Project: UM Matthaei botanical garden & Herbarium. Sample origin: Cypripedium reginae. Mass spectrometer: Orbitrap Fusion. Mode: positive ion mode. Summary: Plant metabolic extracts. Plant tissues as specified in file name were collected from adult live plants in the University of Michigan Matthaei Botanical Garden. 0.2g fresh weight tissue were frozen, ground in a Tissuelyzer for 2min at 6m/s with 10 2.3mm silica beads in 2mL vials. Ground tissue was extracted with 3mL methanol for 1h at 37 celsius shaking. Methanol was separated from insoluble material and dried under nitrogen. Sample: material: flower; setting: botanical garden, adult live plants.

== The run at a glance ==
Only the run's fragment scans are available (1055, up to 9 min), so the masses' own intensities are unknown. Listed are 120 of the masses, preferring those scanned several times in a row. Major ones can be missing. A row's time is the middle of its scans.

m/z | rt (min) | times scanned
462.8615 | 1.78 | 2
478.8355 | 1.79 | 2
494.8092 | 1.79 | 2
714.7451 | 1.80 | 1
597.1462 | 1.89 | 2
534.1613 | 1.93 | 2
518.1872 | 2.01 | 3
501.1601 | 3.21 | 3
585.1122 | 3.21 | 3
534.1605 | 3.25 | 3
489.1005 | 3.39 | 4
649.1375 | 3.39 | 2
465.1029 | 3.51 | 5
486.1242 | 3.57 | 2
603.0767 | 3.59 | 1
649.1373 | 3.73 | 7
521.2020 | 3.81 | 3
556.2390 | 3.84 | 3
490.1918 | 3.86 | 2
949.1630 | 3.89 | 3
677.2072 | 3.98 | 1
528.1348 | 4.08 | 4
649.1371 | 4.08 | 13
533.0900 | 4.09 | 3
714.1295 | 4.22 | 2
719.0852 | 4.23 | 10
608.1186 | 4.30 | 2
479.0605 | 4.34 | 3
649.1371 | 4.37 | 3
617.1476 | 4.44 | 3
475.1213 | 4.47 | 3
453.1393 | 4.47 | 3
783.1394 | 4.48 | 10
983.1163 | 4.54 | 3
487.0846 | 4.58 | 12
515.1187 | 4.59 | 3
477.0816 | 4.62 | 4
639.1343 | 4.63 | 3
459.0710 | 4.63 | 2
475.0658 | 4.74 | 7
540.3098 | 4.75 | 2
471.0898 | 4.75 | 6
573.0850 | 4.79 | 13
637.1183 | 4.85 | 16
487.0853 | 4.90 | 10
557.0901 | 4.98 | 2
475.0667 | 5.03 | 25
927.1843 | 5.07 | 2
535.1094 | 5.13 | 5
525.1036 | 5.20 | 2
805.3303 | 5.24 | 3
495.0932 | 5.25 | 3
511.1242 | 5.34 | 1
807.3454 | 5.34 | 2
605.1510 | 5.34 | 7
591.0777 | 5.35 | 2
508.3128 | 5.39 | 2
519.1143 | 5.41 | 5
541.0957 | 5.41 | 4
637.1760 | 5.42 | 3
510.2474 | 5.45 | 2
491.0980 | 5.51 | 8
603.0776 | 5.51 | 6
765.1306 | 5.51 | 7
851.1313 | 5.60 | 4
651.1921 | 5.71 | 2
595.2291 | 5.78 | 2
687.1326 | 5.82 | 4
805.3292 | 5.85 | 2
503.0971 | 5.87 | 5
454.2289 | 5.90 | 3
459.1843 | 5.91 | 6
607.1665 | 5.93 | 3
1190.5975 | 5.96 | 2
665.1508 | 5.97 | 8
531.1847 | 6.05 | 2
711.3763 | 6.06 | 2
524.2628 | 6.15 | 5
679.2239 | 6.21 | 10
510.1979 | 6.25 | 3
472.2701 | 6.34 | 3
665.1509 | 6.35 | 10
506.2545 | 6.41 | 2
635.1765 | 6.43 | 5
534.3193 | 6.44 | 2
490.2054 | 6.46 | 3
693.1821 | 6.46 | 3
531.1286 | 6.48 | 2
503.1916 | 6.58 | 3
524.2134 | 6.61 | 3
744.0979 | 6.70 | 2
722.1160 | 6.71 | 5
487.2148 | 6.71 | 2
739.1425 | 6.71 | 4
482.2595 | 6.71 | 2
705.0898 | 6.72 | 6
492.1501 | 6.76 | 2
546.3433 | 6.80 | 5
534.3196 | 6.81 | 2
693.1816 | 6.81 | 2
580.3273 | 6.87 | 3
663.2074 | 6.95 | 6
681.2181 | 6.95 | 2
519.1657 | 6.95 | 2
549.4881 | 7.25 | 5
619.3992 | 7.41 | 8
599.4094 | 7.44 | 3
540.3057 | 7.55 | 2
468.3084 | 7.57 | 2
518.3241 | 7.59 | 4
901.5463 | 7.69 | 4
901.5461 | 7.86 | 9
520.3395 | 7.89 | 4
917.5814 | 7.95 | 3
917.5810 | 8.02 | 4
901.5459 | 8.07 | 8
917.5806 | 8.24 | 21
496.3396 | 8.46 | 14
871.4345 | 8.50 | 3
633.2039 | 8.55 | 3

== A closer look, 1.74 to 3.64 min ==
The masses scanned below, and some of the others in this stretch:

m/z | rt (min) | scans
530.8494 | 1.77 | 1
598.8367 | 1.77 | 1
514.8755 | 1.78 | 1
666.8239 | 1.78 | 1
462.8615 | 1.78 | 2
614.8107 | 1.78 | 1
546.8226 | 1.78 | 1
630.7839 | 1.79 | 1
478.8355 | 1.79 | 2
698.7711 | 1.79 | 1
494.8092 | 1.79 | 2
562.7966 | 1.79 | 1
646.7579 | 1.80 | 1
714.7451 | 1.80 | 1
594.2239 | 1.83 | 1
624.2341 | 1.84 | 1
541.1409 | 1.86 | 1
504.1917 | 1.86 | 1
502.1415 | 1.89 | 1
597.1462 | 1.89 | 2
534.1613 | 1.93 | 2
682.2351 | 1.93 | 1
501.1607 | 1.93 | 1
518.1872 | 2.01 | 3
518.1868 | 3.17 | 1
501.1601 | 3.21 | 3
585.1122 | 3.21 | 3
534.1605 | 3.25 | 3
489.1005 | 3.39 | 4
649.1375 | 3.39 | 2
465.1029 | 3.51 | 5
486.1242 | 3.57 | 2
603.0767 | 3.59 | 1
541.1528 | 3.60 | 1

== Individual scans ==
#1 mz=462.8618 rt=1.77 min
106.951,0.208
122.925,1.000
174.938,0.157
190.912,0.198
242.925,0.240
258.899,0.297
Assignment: Likely inorganic or metal-containing ion. Confidence 0.80.

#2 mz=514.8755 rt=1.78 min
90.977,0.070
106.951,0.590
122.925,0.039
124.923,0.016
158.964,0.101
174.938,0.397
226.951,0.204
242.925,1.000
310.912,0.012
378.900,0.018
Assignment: Likely inorganic or metal-containing ion. Confidence 0.80.

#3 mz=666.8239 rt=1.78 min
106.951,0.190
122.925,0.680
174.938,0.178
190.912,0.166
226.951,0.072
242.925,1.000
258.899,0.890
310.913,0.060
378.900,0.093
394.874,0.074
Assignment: Likely inorganic or metal-containing ion. Confidence 0.80.

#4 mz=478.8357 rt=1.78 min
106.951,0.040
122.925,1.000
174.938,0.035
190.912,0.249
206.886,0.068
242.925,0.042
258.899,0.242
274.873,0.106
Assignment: Likely inorganic or metal-containing ion. Confidence 0.80.

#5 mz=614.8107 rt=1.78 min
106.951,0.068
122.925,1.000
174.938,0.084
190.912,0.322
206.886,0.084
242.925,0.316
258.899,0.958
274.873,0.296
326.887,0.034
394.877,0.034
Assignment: Likely inorganic or metal-containing ion. Confidence 0.80.

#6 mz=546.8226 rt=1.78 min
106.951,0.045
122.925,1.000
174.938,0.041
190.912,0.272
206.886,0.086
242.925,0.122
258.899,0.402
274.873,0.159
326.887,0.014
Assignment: Likely inorganic or metal-containing ion. Confidence 0.80.

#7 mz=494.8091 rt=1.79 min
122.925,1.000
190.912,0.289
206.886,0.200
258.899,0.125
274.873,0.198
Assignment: Likely inorganic or metal-containing ion. Confidence 0.80.

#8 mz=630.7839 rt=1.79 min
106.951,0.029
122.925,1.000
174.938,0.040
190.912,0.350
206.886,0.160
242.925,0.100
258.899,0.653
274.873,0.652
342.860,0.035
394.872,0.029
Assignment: Likely inorganic or metal-containing ion. Confidence 0.80.

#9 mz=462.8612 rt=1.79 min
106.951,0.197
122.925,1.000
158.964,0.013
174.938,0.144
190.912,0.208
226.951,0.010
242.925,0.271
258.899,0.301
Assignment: Likely inorganic or metal-containing ion. Confidence 0.80.

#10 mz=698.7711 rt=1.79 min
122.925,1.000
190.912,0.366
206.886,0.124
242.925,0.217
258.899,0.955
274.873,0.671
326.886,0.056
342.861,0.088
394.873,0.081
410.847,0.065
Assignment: Likely inorganic or metal-containing ion. Confidence 0.80.

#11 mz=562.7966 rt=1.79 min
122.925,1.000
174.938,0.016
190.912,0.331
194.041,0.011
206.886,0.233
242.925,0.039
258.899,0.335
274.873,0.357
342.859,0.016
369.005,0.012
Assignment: Likely inorganic or metal-containing ion. Confidence 0.80.

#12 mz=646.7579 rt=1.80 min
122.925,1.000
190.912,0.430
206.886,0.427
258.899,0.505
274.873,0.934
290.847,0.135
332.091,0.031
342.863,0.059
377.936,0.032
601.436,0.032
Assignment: Likely inorganic or metal-containing ion. Confidence 0.80.

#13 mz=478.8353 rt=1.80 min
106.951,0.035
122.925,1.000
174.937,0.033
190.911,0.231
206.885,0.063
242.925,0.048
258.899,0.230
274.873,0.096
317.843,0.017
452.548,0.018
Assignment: Likely inorganic or metal-containing ion. Confidence 0.80.

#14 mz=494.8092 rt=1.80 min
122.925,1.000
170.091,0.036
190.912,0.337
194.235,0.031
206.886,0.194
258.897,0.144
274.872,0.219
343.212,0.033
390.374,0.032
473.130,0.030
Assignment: Likely inorganic or metal-containing ion. Confidence 0.80.

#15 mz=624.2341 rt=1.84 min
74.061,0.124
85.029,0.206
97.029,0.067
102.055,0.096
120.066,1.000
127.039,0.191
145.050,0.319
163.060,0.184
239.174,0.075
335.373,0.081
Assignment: Best ion formula, uncertain: C22H42NO19+. This ion alone may not settle the call. Confidence 0.75.
Peak formulas, by exact mass:
- 74.061 = C3H8NO+
- 85.029 = C4H5O2+
- 97.029 = C5H5O2+
- 102.055 = C4H8NO2+
- 120.066 = C4H10NO3+
- 127.039 = C6H7O3+
- 145.050 = C6H9O4+
- 163.060 = C6H11O5+

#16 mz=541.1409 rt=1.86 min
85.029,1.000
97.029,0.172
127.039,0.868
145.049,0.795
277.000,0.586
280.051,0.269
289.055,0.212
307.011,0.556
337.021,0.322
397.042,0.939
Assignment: Best ion formula, uncertain: C20H22N8NaO9+. This ion alone may not settle the call. Confidence 0.60.
Peak formulas, by exact mass:
- 85.029 = C4H5O2+
- 97.029 = C5H5O2+
- 127.039 = C6H7O3+
- 397.042 = C17H9N4O8+

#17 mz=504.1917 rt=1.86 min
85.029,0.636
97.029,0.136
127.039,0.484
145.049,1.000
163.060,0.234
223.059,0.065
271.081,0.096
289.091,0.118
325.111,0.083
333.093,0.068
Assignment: C18H34NO15+; most likely C18H30O15 as [M+NH4]+. No structure assigned. Confidence 0.98. Class: Organooxygen compounds.
Peak formulas, by exact mass:
- 85.029 = C4H5O2+
- 97.029 = C5H5O2+
- 127.039 = C6H7O3+
- 145.049 = C6H9O4+
- 163.060 = C6H11O5+
- 271.081 = C12H15O7+

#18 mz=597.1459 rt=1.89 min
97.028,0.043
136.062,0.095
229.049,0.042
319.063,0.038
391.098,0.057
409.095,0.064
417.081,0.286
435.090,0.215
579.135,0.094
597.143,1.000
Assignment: Best ion formula, uncertain: C26H29O16+.

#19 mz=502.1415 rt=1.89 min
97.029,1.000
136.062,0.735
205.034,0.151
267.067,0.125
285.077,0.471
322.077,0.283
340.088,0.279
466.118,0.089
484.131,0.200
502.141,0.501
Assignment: Precursor loses H2O to 484.131. Fragments with one fitting formula: 136.062 C5H6N5+, 97.029 C5H5O2+. Tentative formulas, best first: C20H21FN9O4S+ 0.50.

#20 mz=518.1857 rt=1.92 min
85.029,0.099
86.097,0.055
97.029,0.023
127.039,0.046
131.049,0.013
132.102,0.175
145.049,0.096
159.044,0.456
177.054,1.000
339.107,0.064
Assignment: C22H32NO13+; most likely C22H28O13 as [M+NH4]+. No structure assigned. Confidence 0.99.
Peak formulas, by exact mass:
- 85.029 = C4H5O2+
- 127.039 = C6H7O3+
- 145.049 = C6H9O4+
- 159.044 = C10H7O2+
- 177.054 = C10H9O3+
- 339.107 = C16H19O8+ (loss of C6H13NO5)

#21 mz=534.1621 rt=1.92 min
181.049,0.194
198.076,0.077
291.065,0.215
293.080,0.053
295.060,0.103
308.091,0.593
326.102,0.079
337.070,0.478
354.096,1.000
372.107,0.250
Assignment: C25H28NO12+; most likely C25H27NO12 as [M+H]+. No structure assigned.

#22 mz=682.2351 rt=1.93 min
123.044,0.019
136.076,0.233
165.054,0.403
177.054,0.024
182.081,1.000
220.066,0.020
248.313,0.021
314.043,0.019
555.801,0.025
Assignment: Tentative formulas, best first: C31H40NO16+ 0.65. Assuming C31H40NO16+: assigned ions: 182.081 C9H12NO3+, 165.054 C9H9O3+.

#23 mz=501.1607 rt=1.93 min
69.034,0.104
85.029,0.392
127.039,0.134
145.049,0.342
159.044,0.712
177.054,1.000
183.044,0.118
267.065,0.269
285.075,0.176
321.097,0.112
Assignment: Comes out with scan 20, and the two masses fit one molecule, C22H28O13, as [M+NH4]+ there and [M+H]+ here. The ion is then C22H29O13+.
Peak formulas, by exact mass:
- 69.034 = C4H5O+
- 85.029 = C4H5O2+
- 127.039 = C6H7O3+
- 145.049 = C6H9O4+
- 159.044 = C10H7O2+
- 177.054 = C10H9O3+
- 183.044 = C12H7O2+
- 267.065 = C16H11O4+
- 321.097 = C16H17O7+ (loss of C6H12O6)

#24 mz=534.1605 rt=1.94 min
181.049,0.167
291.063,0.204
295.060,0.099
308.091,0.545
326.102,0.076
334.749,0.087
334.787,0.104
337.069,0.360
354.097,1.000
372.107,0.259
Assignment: C25H28NO12+; most likely C25H27NO12 as [M+H]+. No structure assigned.

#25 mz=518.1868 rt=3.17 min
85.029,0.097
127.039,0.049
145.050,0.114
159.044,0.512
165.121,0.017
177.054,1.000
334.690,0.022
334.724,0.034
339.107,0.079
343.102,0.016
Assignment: C22H32NO13+; most likely C22H28O13 as [M+NH4]+. No structure assigned. Confidence 0.99.
Peak formulas, by exact mass:
- 85.029 = C4H5O2+
- 127.039 = C6H7O3+
- 145.050 = C6H9O4+
- 159.044 = C10H7O2+
- 177.054 = C10H9O3+
- 339.107 = C16H19O8+ (loss of C6H13NO5)

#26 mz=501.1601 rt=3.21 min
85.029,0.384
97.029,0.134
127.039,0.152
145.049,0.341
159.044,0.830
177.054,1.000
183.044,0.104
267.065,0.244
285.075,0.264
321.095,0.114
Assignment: Elutes with scan 25, and the two masses fit one molecule, C22H28O13, as [M+NH4]+ there and [M+H]+ here. That would make the ion C22H29O13+.
Peak formulas, by exact mass:
- 85.029 = C4H5O2+
- 97.029 = C5H5O2+
- 127.039 = C6H7O3+
- 145.049 = C6H9O4+
- 159.044 = C10H7O2+
- 177.054 = C10H9O3+
- 183.044 = C12H7O2+
- 267.065 = C16H11O4+

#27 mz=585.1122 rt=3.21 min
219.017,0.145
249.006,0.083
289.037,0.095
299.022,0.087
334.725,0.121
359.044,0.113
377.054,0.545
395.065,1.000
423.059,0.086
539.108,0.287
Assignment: Precursor loses CH2O2 to 539.108. Tentative formulas, best first: C24H26ClN2O13+ 0.17.

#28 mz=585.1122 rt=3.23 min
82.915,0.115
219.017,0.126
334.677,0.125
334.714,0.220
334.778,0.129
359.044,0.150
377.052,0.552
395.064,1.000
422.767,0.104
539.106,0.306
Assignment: Precursor loses CH2O2 to 539.106. Tentative formulas, best first: C25H26KN2O12+ 0.52; C24H26ClN2O13+ 0.13. The first would be C25H26N2O12 as [M+K]+. Assuming C25H26KN2O12+: assigned ions: 539.106 C24H24KN2O10+, 395.064 C18H16KN2O6+, 359.044 C18H12KN2O4+, 219.017 C8H8KN2O3+.

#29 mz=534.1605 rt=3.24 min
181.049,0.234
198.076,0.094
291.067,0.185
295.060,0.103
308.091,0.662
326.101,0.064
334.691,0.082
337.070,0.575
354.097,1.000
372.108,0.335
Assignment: Composition C25H28NO12+; not identified further. Confidence 0.95.
Peak formulas, by exact mass:
- 181.049 = C9H9O4+
- 198.076 = C9H12NO4+
- 295.060 = C17H11O5+
- 308.091 = C18H14NO4+
- 337.070 = C19H13O6+ (loss of C6H15NO6)
- 354.097 = C19H16NO6+ (loss of C6H12O6)
- 372.108 = C19H18NO7+ (loss of C6H10O5)

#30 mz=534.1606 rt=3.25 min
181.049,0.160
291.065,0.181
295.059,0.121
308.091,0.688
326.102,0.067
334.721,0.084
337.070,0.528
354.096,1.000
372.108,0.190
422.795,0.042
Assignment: C25H28NO12+; most likely C25H27NO12 as [M+H]+. No structure assigned.

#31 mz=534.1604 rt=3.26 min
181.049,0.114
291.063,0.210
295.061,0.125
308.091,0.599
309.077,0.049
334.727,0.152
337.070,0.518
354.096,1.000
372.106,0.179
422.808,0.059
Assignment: C25H28NO12+; most likely C25H27NO12 as [M+H]+. No structure assigned.

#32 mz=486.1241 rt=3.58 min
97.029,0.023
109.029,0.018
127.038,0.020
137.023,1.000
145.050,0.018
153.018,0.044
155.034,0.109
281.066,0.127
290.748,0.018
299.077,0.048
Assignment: C20H24NO13+; most likely C20H20O13 as [M+NH4]+. No structure assigned. Confidence 0.99.
Structure candidates for C20H20O13 [M+NH4]+, most likely first:
- 12% O=C(OCC1OC(OC(=O)c2cc(O)c(O)c(O)c2)C(O)C(O)C1O)c1ccc(O)c(O)c1 (in silico)
- 88% none of these
Peak formulas, by exact mass:
- 137.023 = C7H5O3+
- 153.018 = C7H5O4+
- 155.034 = C7H7O4+
- 281.066 = C13H13O7+
- 299.077 = C13H15O8+ (loss of C7H9NO5)

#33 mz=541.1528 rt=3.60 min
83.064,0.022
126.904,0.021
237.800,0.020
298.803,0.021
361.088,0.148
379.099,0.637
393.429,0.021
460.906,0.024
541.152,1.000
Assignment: Best ion formula, uncertain: C22H30NaO14+.

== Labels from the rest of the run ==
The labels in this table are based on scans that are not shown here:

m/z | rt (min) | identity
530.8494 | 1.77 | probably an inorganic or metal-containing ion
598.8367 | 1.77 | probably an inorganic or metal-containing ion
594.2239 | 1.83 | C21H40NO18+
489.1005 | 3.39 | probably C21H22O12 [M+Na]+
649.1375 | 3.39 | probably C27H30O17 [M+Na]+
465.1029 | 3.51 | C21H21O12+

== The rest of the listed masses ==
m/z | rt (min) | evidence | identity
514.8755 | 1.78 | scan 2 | probably an inorganic or metal-containing ion
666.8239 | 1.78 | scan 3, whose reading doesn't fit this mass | unknown
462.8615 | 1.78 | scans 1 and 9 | probably an inorganic or metal-containing ion
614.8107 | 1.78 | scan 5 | probably an inorganic or metal-containing ion
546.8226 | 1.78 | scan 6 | probably an inorganic or metal-containing ion
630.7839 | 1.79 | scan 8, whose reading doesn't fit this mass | unknown
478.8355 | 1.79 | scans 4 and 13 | probably an inorganic or metal-containing ion
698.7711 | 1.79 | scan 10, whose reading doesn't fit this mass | unknown
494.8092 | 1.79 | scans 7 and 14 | probably an inorganic or metal-containing ion
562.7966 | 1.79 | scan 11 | probably an inorganic or metal-containing ion
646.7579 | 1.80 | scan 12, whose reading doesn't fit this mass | unknown
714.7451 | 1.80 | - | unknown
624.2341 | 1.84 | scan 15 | tentatively C22H42NO19+
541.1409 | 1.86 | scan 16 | tentatively C20H22N8NaO9+
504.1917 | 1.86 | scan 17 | probably C18H30O15 [M+NH4]+
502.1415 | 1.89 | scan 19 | unknown
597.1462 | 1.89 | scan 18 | tentatively C26H29O16+
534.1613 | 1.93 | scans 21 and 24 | probably C25H27NO12 [M+H]+
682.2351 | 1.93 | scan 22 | unknown
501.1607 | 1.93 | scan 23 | probably C22H28O13 [M+H]+
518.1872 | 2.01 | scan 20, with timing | probably [M+NH4]+ of the molecule that gives 501.1607 (C22H28O13)
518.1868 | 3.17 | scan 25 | probably C22H28O13 [M+NH4]+
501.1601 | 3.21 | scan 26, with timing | probably [M+H]+ of the molecule that gives 518.1868 (C22H28O13)
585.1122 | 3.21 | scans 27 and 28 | unknown
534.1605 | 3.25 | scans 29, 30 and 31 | probably C25H27NO12 [M+H]+
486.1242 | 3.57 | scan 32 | probably C20H20O13 [M+NH4]+
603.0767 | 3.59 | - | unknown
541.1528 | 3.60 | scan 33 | tentatively C22H30NaO14+

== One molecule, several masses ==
- At 1.93 min, 2 masses probably come from one molecule, C22H28O13: 501.1607 [M+H]+ and 518.1872 [M+NH4]+.
- At 3.17 min, 2 masses probably come from one molecule, C22H28O13: 518.1868 [M+NH4]+ and 501.1601 [M+H]+.